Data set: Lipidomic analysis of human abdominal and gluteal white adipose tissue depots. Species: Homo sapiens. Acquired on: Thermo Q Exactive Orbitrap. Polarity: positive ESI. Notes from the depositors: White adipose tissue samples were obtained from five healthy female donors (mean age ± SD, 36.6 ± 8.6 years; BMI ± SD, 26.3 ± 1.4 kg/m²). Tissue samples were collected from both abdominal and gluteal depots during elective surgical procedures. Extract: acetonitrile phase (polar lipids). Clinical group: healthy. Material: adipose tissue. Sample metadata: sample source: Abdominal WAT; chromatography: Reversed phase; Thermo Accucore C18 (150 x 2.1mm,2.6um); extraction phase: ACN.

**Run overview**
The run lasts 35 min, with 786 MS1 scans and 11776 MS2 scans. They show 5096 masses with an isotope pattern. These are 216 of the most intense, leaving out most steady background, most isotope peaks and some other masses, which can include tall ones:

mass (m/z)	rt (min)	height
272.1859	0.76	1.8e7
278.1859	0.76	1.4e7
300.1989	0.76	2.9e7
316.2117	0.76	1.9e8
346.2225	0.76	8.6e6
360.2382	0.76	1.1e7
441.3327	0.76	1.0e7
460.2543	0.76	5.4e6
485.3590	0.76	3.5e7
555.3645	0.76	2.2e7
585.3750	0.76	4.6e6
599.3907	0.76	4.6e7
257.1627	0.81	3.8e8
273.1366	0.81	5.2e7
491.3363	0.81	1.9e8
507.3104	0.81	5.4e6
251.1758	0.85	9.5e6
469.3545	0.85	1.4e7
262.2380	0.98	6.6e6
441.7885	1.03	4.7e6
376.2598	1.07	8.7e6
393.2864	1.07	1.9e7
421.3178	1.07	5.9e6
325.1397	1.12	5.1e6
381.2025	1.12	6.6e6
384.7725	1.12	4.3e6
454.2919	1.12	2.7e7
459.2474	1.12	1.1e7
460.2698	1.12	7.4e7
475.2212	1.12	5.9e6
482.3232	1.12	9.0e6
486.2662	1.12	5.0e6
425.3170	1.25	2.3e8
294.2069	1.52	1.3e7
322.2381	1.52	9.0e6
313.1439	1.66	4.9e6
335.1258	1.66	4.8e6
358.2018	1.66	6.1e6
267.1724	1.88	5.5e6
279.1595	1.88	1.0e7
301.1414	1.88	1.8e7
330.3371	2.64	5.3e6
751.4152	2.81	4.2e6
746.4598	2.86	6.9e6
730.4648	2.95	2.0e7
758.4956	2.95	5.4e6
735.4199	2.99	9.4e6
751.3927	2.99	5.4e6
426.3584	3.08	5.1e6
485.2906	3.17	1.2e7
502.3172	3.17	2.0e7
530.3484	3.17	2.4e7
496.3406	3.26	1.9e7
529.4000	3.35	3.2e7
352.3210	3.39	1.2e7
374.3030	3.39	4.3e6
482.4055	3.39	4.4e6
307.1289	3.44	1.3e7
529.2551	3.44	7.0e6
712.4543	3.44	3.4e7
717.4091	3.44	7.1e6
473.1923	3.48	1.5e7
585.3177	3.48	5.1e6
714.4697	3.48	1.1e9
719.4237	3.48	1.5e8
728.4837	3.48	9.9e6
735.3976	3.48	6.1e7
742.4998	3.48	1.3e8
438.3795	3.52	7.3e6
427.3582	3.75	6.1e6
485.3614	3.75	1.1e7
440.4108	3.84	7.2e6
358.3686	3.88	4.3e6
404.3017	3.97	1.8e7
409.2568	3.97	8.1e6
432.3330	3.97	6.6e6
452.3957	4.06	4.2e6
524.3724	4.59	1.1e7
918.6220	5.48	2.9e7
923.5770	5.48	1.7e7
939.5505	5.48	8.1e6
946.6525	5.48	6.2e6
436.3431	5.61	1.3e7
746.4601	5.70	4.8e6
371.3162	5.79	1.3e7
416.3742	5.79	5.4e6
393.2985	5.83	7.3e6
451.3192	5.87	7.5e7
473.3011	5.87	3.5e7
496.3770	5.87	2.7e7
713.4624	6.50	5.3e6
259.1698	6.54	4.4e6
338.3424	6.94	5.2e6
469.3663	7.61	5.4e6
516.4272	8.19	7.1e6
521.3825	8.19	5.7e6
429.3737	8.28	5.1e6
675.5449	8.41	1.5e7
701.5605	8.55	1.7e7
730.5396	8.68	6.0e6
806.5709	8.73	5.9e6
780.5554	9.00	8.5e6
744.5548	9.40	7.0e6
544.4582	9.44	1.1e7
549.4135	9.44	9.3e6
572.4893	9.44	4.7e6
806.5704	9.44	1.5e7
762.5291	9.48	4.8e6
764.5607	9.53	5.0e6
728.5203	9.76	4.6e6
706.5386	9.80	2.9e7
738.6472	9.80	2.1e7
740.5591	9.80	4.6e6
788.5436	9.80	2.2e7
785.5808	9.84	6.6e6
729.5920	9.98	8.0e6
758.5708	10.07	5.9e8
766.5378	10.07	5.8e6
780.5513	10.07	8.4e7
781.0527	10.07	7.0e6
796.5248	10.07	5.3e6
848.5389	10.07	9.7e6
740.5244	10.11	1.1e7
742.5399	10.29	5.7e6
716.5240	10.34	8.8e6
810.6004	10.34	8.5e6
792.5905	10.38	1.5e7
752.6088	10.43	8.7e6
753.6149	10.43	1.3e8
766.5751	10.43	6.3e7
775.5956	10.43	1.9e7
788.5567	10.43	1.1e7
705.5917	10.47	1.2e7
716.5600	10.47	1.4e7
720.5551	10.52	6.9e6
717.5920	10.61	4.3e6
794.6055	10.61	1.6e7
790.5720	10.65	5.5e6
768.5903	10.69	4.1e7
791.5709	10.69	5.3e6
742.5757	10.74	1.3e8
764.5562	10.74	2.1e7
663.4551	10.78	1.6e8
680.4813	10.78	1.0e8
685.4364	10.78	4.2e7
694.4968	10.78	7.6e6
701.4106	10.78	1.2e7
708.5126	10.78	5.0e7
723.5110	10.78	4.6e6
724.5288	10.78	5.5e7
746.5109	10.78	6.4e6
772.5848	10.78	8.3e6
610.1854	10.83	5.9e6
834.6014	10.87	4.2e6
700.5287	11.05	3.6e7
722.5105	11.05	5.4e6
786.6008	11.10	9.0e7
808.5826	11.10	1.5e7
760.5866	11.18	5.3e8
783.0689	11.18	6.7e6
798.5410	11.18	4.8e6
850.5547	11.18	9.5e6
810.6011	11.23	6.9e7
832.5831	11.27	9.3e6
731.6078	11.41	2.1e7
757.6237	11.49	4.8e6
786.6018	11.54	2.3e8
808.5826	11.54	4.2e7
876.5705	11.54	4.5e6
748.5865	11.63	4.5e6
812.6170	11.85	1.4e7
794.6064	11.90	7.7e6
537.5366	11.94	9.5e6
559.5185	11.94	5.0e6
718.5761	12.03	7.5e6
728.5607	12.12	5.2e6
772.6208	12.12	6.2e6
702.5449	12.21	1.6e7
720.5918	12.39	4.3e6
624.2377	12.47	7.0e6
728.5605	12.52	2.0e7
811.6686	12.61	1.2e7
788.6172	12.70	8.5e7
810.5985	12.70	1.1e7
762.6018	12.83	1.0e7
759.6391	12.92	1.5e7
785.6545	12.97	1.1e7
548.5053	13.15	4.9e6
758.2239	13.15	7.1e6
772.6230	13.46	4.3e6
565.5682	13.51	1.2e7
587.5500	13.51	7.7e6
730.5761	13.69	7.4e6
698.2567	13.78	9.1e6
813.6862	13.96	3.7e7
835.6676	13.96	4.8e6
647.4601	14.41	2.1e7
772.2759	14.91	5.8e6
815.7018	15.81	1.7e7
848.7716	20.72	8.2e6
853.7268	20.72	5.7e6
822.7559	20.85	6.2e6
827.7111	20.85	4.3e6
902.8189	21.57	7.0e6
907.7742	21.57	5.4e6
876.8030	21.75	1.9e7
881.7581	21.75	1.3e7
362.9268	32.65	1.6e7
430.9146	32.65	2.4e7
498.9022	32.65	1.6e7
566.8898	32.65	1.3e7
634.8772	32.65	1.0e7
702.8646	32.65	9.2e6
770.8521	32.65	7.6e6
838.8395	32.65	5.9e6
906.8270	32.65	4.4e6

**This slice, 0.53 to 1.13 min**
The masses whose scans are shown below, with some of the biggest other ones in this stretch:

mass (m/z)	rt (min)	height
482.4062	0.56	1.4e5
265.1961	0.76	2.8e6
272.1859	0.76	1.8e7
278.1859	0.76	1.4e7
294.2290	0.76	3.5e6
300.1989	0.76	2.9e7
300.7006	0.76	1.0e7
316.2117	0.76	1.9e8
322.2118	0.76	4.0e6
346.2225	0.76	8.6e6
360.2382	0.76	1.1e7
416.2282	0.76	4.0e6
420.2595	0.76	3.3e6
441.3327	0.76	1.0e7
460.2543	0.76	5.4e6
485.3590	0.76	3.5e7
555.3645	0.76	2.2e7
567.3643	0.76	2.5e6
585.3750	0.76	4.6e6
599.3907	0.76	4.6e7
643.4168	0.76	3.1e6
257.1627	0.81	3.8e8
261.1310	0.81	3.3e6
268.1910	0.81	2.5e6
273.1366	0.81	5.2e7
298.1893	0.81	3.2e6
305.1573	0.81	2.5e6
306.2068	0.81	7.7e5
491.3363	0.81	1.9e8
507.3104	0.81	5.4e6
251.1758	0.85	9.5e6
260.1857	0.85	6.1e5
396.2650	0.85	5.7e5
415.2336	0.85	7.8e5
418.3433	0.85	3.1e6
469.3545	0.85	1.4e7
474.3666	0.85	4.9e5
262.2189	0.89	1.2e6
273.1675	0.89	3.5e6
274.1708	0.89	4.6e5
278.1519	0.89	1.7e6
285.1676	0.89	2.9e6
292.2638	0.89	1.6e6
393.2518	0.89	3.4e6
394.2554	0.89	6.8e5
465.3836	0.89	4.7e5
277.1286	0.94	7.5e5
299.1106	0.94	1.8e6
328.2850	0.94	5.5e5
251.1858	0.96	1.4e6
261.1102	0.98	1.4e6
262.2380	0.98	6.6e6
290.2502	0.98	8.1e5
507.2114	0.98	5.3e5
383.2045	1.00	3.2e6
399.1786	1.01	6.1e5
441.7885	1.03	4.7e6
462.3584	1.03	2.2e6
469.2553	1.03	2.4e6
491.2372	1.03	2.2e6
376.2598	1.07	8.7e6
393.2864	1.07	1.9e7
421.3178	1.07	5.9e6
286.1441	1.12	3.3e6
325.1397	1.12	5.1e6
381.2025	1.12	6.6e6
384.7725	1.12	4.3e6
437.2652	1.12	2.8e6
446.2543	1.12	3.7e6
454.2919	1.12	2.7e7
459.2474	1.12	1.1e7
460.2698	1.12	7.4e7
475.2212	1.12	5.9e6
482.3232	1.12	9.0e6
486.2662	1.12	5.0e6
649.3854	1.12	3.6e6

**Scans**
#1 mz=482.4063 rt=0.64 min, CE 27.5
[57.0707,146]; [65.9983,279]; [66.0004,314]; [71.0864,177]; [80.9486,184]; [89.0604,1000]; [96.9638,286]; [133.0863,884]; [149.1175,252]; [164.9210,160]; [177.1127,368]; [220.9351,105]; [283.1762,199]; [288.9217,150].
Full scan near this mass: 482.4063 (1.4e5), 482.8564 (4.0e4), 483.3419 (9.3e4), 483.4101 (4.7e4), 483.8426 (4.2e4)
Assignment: Ion formula C25H56NO7+; adduct and structure open.
Annotated peaks:
57.0707 C4H9+
71.0864 C5H11+
149.1175 C7H17O3+
283.1762 C12H27O7+ (loss of C13H29N)

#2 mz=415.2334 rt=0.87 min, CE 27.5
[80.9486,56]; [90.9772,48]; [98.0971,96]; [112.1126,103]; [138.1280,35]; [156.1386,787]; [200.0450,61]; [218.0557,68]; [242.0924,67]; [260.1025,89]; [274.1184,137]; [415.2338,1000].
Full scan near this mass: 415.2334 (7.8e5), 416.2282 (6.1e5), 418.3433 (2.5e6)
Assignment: By mass alone: 156.1386 C9H18NO+, 112.1126 C7H14N+, 98.0971 C6H12N+.

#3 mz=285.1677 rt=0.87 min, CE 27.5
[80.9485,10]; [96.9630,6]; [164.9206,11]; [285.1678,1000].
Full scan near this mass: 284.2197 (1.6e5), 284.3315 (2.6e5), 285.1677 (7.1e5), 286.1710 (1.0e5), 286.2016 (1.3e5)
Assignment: Best ion formula, uncertain: C13H26NaO5+. A better scan would help confirm this.

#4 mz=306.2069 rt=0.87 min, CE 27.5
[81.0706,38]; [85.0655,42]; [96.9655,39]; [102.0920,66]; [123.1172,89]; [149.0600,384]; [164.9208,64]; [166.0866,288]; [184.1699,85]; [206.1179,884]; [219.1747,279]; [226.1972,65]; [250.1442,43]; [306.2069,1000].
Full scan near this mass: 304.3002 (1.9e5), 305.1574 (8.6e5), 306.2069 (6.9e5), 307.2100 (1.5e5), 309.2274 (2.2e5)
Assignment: Ion formula C18H28NO3+; adduct and structure open.
Annotated peaks:
81.0706 C6H9+
85.0655 C5H9O+
102.0920 C5H12NO+
123.1172 C9H15+ (loss of C9H13NO3)
149.0600 C9H9O2+ (loss of C9H19NO)
166.0866 C9H12NO2+ (loss of C9H16O)
184.1699 C11H22NO+ (loss of C7H6O2)
206.1179 C12H16NO2+ (loss of C6H12O)
219.1747 C15H23O+ (loss of C3H5NO2)
250.1442 C14H20NO3+ (loss of C4H8)
306.2069 C18H28NO3+ precursor

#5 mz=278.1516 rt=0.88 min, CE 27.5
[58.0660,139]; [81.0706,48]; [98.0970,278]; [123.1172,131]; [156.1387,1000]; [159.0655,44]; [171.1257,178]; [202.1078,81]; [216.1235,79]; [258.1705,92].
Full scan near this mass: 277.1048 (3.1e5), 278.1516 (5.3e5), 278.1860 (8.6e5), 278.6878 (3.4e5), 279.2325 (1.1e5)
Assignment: By mass alone: 156.1387 C9H18NO+, 123.1172 C9H15+, 98.0970 C6H12N+. Ranked ion formulas (unconfirmed): C12H25NO4P+ 0.33. The spectrum may be mixed.

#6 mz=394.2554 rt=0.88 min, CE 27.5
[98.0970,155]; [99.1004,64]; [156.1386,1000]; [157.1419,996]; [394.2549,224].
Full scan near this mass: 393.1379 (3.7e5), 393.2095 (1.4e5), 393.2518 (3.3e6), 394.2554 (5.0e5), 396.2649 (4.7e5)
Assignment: By mass alone: 156.1386 C9H18NO+, 98.0970 C6H12N+.

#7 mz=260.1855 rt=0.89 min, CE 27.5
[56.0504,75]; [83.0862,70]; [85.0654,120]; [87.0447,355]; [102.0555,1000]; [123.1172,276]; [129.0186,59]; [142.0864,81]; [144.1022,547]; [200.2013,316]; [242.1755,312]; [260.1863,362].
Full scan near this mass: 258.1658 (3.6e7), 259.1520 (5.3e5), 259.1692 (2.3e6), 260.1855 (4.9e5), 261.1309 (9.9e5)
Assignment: Best ion formula, uncertain: C13H26NO4+.
Annotated peaks:
56.0504 C3H6N+
83.0862 C6H11+ (loss of C7H15NO4)
85.0654 C5H9O+ (loss of C8H17NO3)
87.0447 C4H7O2+ (loss of C9H19NO2)
102.0555 C4H8NO2+ (loss of C9H18O2)
123.1172 C9H15+ (loss of C4H11NO4)
129.0186 C5H5O4+
142.0864 C7H12NO2+ (loss of C6H14O2)
144.1022 C7H14NO2+ (loss of C6H12O2)
242.1755 C13H24NO3+ (loss of H2O)
260.1863 C13H26NO4+ precursor

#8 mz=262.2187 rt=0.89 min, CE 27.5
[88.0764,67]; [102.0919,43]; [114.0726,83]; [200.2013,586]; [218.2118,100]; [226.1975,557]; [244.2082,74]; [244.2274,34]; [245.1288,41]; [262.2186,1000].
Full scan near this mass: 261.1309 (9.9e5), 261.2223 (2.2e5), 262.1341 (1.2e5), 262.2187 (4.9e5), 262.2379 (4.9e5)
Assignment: Precursor loses 2 H2O to 226.1975. By mass alone: 102.0919 C5H12NO+, 88.0764 C4H10NO+. The spectrum may be mixed.

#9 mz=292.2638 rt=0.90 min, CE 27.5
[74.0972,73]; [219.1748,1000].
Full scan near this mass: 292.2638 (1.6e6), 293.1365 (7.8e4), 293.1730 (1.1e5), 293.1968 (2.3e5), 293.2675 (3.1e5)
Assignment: Ion formula C19H34NO+; adduct and structure open.
Annotated peaks:
74.0972 C4H12N+
219.1748 C15H23O+ (loss of C4H11N)

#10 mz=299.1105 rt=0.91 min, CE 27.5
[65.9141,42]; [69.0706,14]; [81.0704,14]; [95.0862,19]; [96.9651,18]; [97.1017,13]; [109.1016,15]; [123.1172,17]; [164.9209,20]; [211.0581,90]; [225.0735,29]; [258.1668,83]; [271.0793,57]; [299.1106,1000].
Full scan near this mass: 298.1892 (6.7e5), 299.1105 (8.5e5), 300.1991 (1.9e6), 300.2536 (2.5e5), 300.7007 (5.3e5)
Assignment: [M+Na]+ of C12H20O7; best candidate, uncertain: Triethyl citrate, CCOC(=O)CC(O)(CC(=O)OCC)C(=O)OCC. A better scan would help confirm this.
Candidates for C12H20O7 [M+Na]+, with the chance of each:
Triethyl citrate, CCOC(=O)CC(O)(CC(=O)OCC)C(=O)OCC (0.52)
not listed (0.48)
Annotated peaks:
69.0706 C5H9+
81.0704 C6H9+
95.0862 C7H11+
97.1017 C7H13+
109.1016 C8H13+ (loss of C4H7NaO7)
123.1172 C9H15+ (loss of C3H5NaO7)
211.0581 C8H12NaO5+ (loss of C4H8O2)
225.0735 C9H14NaO5+ (loss of C3H6O2)
271.0793 C10H16NaO7+ (loss of C2H4)
299.1106 C12H20NaO7+ precursor

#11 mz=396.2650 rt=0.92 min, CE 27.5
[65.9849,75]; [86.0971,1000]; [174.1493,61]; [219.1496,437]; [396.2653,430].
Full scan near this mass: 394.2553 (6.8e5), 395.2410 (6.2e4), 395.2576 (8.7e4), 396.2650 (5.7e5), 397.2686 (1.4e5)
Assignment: [M]+ of C24H34N3O2; best candidate, uncertain: bis[2-(2,6-dimethylanilino)-2-oxoethyl]-diethylazanium, CC[N+](CC)(CC(=O)Nc1c(C)cccc1C)CC(=O)Nc1c(C)cccc1C.
Candidates for C24H34N3O2 [M]+, with the chance of each:
bis[2-(2,6-dimethylanilino)-2-oxoethyl]-diethylazanium, CC[N+](CC)(CC(=O)Nc1c(C)cccc1C)CC(=O)Nc1c(C)cccc1C (0.61)
not listed (0.39)
Annotated peaks:
86.0971 C5H12N+
174.1493 C9H20NO2+
219.1496 C13H19N2O+ (loss of C11H15NO)
396.2653 C24H34N3O2+ precursor

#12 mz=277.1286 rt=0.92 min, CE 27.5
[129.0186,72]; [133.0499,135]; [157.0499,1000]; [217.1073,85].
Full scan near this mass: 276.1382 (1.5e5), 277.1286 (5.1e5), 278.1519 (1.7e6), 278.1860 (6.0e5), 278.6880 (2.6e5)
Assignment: Comes out with scan 10, and together they fit one molecule, C12H20O7, as [M+Na]+ there and [M+H]+ here. Triethyl citrate, C12H20O7, [M+H]+, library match (level 2). SMILES CCOC(=O)CC(O)(CC(=O)OCC)C(=O)OCC.
Annotated peaks:
129.0186 C5H5O4+ (loss of C7H16O3)
133.0499 C5H9O4+ (loss of C7H12O3)
157.0499 C7H9O4+ (loss of C5H12O3)

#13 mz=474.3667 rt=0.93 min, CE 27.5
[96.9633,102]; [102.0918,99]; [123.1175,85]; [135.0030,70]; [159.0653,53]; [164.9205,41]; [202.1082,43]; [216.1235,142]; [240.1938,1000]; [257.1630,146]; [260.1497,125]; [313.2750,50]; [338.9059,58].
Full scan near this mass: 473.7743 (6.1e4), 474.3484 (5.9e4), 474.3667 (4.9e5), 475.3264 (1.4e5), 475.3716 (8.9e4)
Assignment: By mass alone: 123.1175 C9H15+, 102.0918 C5H12NO+.

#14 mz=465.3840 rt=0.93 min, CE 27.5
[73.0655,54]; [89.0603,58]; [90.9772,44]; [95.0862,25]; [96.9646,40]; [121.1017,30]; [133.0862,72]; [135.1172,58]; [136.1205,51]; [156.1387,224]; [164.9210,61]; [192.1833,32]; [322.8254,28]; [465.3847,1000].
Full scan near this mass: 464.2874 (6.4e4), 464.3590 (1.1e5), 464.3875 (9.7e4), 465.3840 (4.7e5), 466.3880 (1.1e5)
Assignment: By mass alone: 156.1387 C9H18NO+, 135.1172 C10H15+, 133.0862 C6H13O3+, 121.1017 C9H13+, 95.0862 C7H11+, 89.0603 C4H9O2+, 73.0655 C4H9O+. Often a marker: 133.0862 (polyethylene glycol unit), 89.0603 (polyethylene glycol unit); isomers are possible.

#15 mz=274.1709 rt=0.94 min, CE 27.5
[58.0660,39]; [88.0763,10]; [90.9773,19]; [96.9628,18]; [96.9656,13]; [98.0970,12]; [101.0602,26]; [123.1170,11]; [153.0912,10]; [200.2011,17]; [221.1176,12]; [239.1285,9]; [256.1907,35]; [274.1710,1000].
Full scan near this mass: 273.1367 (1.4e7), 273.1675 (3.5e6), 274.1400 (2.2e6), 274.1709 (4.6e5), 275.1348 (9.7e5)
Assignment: No confident match or formula. The spectrum may be mixed.

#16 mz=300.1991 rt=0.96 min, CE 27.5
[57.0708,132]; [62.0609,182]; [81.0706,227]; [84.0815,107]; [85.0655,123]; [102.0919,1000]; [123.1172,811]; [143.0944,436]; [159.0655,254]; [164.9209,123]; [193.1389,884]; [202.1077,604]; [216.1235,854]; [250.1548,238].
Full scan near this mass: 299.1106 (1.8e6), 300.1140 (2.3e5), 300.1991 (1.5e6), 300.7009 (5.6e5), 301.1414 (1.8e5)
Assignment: Ion formula C16H28NO4+; adduct and structure open. The selected precursor is its M+2 isotope peak.

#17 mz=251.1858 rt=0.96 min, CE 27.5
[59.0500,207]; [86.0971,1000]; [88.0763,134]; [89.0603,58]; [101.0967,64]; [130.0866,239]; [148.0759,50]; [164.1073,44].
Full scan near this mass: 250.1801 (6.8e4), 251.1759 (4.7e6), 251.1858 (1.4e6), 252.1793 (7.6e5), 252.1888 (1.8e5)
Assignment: By mass alone: 101.0967 C6H13O+, 89.0603 C4H9O2+, 88.0763 C4H10NO+, 86.0971 C5H12N+. Often a marker: 86.0971 (leucine or isoleucine immonium); isomers are possible. The spectrum may be mixed.

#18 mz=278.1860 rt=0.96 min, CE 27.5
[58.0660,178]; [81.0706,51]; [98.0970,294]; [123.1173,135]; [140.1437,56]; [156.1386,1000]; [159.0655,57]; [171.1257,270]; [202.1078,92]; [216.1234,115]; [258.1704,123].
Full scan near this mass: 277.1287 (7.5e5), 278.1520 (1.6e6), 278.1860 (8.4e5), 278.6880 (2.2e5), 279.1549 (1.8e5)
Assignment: By mass alone: 156.1386 C9H18NO+, 140.1437 C9H18N+, 123.1173 C9H15+, 98.0970 C6H12N+, 81.0706 C6H9+. Ranked ion formulas (unconfirmed): C15H24N3O2+ 0.09. The spectrum may be mixed.

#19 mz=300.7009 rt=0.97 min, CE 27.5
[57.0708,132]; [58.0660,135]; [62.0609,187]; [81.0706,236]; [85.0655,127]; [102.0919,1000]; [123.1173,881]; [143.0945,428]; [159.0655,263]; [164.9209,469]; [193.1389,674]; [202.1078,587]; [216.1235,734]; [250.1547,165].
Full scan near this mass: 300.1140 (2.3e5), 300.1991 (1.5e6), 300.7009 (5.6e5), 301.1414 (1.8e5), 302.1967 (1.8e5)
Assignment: By mass alone: 85.0655 C5H9O+, 81.0706 C6H9+. The spectrum may be mixed.

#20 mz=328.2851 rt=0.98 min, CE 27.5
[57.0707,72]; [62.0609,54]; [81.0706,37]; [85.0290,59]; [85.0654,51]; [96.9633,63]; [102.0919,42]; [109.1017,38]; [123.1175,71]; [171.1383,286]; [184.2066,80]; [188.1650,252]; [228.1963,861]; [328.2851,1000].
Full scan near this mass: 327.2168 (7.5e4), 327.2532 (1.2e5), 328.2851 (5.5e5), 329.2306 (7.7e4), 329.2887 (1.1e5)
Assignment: Likely formula C19H37NO3 ([M+H]+, ion C19H38NO3+).
Annotated peaks:
57.0707 C4H9+
62.0609 C2H8NO+
81.0706 C6H9+
85.0290 C4H5O2+
85.0654 C5H9O+
102.0919 C5H12NO+
109.1017 C8H13+
123.1175 C9H15+
171.1383 C10H19O2+ (loss of C9H19NO)
184.2066 C12H26N+ (loss of C7H12O3)
188.1650 C10H22NO2+ (loss of C9H16O)
228.1963 C13H26NO2+ (loss of C6H12O)
328.2851 C19H38NO3+ precursor

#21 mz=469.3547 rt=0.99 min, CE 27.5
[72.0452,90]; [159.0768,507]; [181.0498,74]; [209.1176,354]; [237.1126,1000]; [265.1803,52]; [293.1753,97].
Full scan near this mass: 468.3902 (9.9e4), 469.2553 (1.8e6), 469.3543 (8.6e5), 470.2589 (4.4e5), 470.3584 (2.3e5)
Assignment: Best ion formula, uncertain: C28H45N4O2+. A better scan would help confirm this. The spectrum may be mixed.

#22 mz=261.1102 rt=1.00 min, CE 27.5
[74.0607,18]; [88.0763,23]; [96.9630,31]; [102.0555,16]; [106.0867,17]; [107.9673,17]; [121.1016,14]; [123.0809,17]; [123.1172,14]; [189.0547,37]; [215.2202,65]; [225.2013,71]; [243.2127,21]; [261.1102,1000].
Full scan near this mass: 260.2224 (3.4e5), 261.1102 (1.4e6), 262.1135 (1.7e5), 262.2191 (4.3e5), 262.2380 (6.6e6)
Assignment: Best ion formula, uncertain: C13H18NaO4+. This spectrum alone may not be enough to confirm it.

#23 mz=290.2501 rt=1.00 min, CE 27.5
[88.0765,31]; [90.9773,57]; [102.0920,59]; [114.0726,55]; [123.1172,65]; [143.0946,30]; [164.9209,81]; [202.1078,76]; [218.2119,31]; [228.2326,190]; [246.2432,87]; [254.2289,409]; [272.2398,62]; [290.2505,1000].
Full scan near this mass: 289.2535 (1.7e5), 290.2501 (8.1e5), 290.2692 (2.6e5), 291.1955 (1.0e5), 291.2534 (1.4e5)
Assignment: Precursor loses H2O to 272.2398, 2 H2O to 254.2289. By mass alone: 123.1172 C9H15+, 102.0920 C5H12NO+, 88.0765 C4H10NO+.

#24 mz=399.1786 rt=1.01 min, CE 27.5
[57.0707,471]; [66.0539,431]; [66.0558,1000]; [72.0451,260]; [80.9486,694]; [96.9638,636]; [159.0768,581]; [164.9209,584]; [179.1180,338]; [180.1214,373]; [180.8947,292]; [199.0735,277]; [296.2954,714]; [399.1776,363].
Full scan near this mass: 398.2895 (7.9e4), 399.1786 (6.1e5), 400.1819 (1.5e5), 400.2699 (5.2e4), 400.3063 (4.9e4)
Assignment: Ion formula C18H32KO7+; adduct and structure open. This ion alone may not settle the call. Some main peaks are unassigned, so the spectrum may be mixed.

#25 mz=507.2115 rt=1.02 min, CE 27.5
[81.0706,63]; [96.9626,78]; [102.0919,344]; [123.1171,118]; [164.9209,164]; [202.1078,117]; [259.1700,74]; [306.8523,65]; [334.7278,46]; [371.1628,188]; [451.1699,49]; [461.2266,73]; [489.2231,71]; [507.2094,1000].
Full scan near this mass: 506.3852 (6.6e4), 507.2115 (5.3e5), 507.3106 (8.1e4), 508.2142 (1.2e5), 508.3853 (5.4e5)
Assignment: By mass alone: 123.1171 C9H15+, 102.0919 C5H12NO+, 81.0706 C6H9+.

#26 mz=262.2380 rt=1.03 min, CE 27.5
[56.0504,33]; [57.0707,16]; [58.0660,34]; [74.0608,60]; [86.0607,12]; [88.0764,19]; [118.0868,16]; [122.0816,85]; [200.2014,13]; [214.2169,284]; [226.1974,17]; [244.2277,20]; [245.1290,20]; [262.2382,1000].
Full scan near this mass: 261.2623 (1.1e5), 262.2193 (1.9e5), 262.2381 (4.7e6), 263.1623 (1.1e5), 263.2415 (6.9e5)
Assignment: Tentatively N,N-bis(2-hydroxyethyl)decan-1-amine oxide, CCCCCCCCCC[N+]([O-])(CCO)CCO or a related isomer (C14H31NO3, [M+H]+).
Annotated peaks:
56.0504 C3H6N+
57.0707 C4H9+
58.0660 C3H8N+
74.0608 C3H8NO+ (loss of C11H24O2)
86.0607 C4H8NO+
88.0764 C4H10NO+ (loss of C10H22O2)
118.0868 C5H12NO2+ (loss of C9H20O)
122.0816 C4H12NO3+ (loss of C10H20)
200.2014 C12H26NO+ (loss of C2H6O2)
214.2169 C13H28NO+ (loss of CH4O2)
244.2277 C14H30NO2+ (loss of H2O)
262.2382 C14H32NO3+ precursor

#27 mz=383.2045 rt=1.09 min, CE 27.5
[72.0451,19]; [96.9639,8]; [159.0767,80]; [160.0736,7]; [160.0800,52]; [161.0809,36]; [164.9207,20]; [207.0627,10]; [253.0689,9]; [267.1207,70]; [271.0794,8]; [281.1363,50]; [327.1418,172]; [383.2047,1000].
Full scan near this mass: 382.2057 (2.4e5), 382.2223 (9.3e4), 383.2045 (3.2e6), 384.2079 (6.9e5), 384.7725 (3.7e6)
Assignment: [M+Na]+ of C18H32O7; best candidate, uncertain: Tributyl citrate, CCCCOC(=O)CC(O)(CC(=O)OCCCC)C(=O)OCCCC.
Candidates for C18H32O7 [M+Na]+, with the chance of each:
Tributyl citrate, CCCCOC(=O)CC(O)(CC(=O)OCCCC)C(=O)OCCCC (0.57)
tris(2-methylpropyl) 2-hydroxypropane-1,2,3-tricarboxylate, CC(C)COC(=O)CC(O)(CC(=O)OCC(C)C)C(=O)OCC(C)C (0.22)
not listed (0.21)
Annotated peaks:
161.0809 C7H13O4+
207.0627 C9H12NaO4+ (loss of C9H20O3)
253.0689 C10H14NaO6+ (loss of C8H18O)
267.1207 C12H20NaO5+ (loss of C6H12O2)
271.0794 C10H16NaO7+ (loss of C8H16)
281.1363 C13H22NaO5+ (loss of C5H10O2)
327.1418 C14H24NaO7+ (loss of C4H8)
383.2047 C18H32NaO7+ precursor

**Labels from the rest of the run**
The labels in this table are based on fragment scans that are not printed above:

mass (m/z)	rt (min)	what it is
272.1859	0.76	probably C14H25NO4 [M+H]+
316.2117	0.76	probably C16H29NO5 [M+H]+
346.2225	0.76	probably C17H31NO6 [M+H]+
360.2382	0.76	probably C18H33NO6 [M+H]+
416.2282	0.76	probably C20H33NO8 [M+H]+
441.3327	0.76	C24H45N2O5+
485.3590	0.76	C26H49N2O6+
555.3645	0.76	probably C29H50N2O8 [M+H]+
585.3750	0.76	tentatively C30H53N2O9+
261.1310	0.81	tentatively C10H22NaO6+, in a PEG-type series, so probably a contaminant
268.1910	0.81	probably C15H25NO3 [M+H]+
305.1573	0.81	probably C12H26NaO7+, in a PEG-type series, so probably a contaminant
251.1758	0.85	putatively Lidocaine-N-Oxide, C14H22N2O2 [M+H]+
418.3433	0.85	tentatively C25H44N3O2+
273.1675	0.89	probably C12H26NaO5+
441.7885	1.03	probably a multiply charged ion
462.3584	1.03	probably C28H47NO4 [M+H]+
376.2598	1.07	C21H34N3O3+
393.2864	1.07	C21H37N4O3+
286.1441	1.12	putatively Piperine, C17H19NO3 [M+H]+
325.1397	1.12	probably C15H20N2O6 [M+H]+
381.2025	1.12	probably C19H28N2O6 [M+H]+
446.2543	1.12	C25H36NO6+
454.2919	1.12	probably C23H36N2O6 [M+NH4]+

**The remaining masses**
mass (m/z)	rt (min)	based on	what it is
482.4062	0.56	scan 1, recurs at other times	C25H56NO7+ (perhaps background, or a peak's tail)
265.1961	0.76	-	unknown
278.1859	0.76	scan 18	unknown
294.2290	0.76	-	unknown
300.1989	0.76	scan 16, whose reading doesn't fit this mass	unknown
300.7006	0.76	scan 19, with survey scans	probably an isotope peak of 300.1989
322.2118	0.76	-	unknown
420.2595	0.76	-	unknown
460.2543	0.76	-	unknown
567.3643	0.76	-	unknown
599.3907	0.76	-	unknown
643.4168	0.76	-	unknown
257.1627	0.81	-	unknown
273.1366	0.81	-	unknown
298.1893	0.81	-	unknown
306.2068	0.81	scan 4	C18H28NO3+
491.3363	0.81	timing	probably [M+Na]+ of the molecule that gives 469.3545 (tentatively C28H44N4O2)
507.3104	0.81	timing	probably [M+K]+ of the molecule that gives 469.3545 (tentatively C28H44N4O2)
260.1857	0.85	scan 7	tentatively C13H26NO4+
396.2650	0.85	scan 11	tentatively bis[2-(2,6-dimethylanilino)-2-oxoethyl]-diethylazanium, C24H34N3O2 [M]+
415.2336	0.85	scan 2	unknown
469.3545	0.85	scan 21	tentatively C28H45N4O2+ (the spectrum may be mixed), which with 491.3363 and 507.3104 fits [M+H]+ of C28H44N4O2
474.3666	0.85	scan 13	unknown
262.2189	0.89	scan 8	unknown
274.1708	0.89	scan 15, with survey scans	probably an isotope peak of 273.1675
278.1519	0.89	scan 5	unknown
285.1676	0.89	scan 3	tentatively C13H26NaO5+
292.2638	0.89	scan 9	C19H34NO+
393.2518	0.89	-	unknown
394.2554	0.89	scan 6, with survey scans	probably an isotope peak of 393.2518
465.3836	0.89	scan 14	unknown
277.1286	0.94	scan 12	putatively Triethyl citrate, C12H20O7 [M+H]+, usually a lab contaminant
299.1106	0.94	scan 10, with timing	probably [M+Na]+ of the molecule that gives 277.1286 (putatively Triethyl citrate), usually a lab contaminant
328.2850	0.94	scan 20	probably C19H37NO3 [M+H]+
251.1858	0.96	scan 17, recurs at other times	unknown (perhaps background, or a peak's tail)
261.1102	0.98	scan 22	tentatively C13H18NaO4+
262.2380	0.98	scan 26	tentatively N,N-bis(2-hydroxyethyl)decan-1-amine oxide or an isomer, C14H31NO3 [M+H]+, usually a lab contaminant
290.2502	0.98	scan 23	unknown
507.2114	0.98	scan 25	unknown
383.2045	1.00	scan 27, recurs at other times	tentatively Tributyl citrate, C18H32O7 [M+Na]+, usually a lab contaminant (perhaps background, or a peak's tail)
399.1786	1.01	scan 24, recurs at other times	probably C18H32KO7+ (the spectrum may be mixed) (perhaps background, or a peak's tail)
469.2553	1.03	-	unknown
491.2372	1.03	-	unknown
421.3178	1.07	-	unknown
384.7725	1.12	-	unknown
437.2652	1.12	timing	probably [M+H]+ of the molecule that gives 454.2919 (C23H36N2O6)
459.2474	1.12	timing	probably [M+Na]+ of the molecule that gives 454.2919 (C23H36N2O6)
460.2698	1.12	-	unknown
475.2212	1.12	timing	probably [M+K]+ of the molecule that gives 454.2919 (C23H36N2O6)
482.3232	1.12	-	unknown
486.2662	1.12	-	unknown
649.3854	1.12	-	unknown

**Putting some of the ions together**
- At 0.85 min, 3 masses probably come from one molecule, C28H44N4O2: 469.3545 [M+H]+, 491.3363 [M+Na]+ and 507.3104 [M+K]+.
- At 0.94 min, 2 masses probably come from one molecule, putatively Triethyl citrate (C12H20O7), usually a lab contaminant: 277.1286 [M+H]+ and 299.1106 [M+Na]+.
- At 1.12 min, 4 masses probably come from one molecule, C23H36N2O6: 454.2919 [M+NH4]+, 437.2652 [M+H]+, 459.2474 [M+Na]+ and 475.2212 [M+K]+.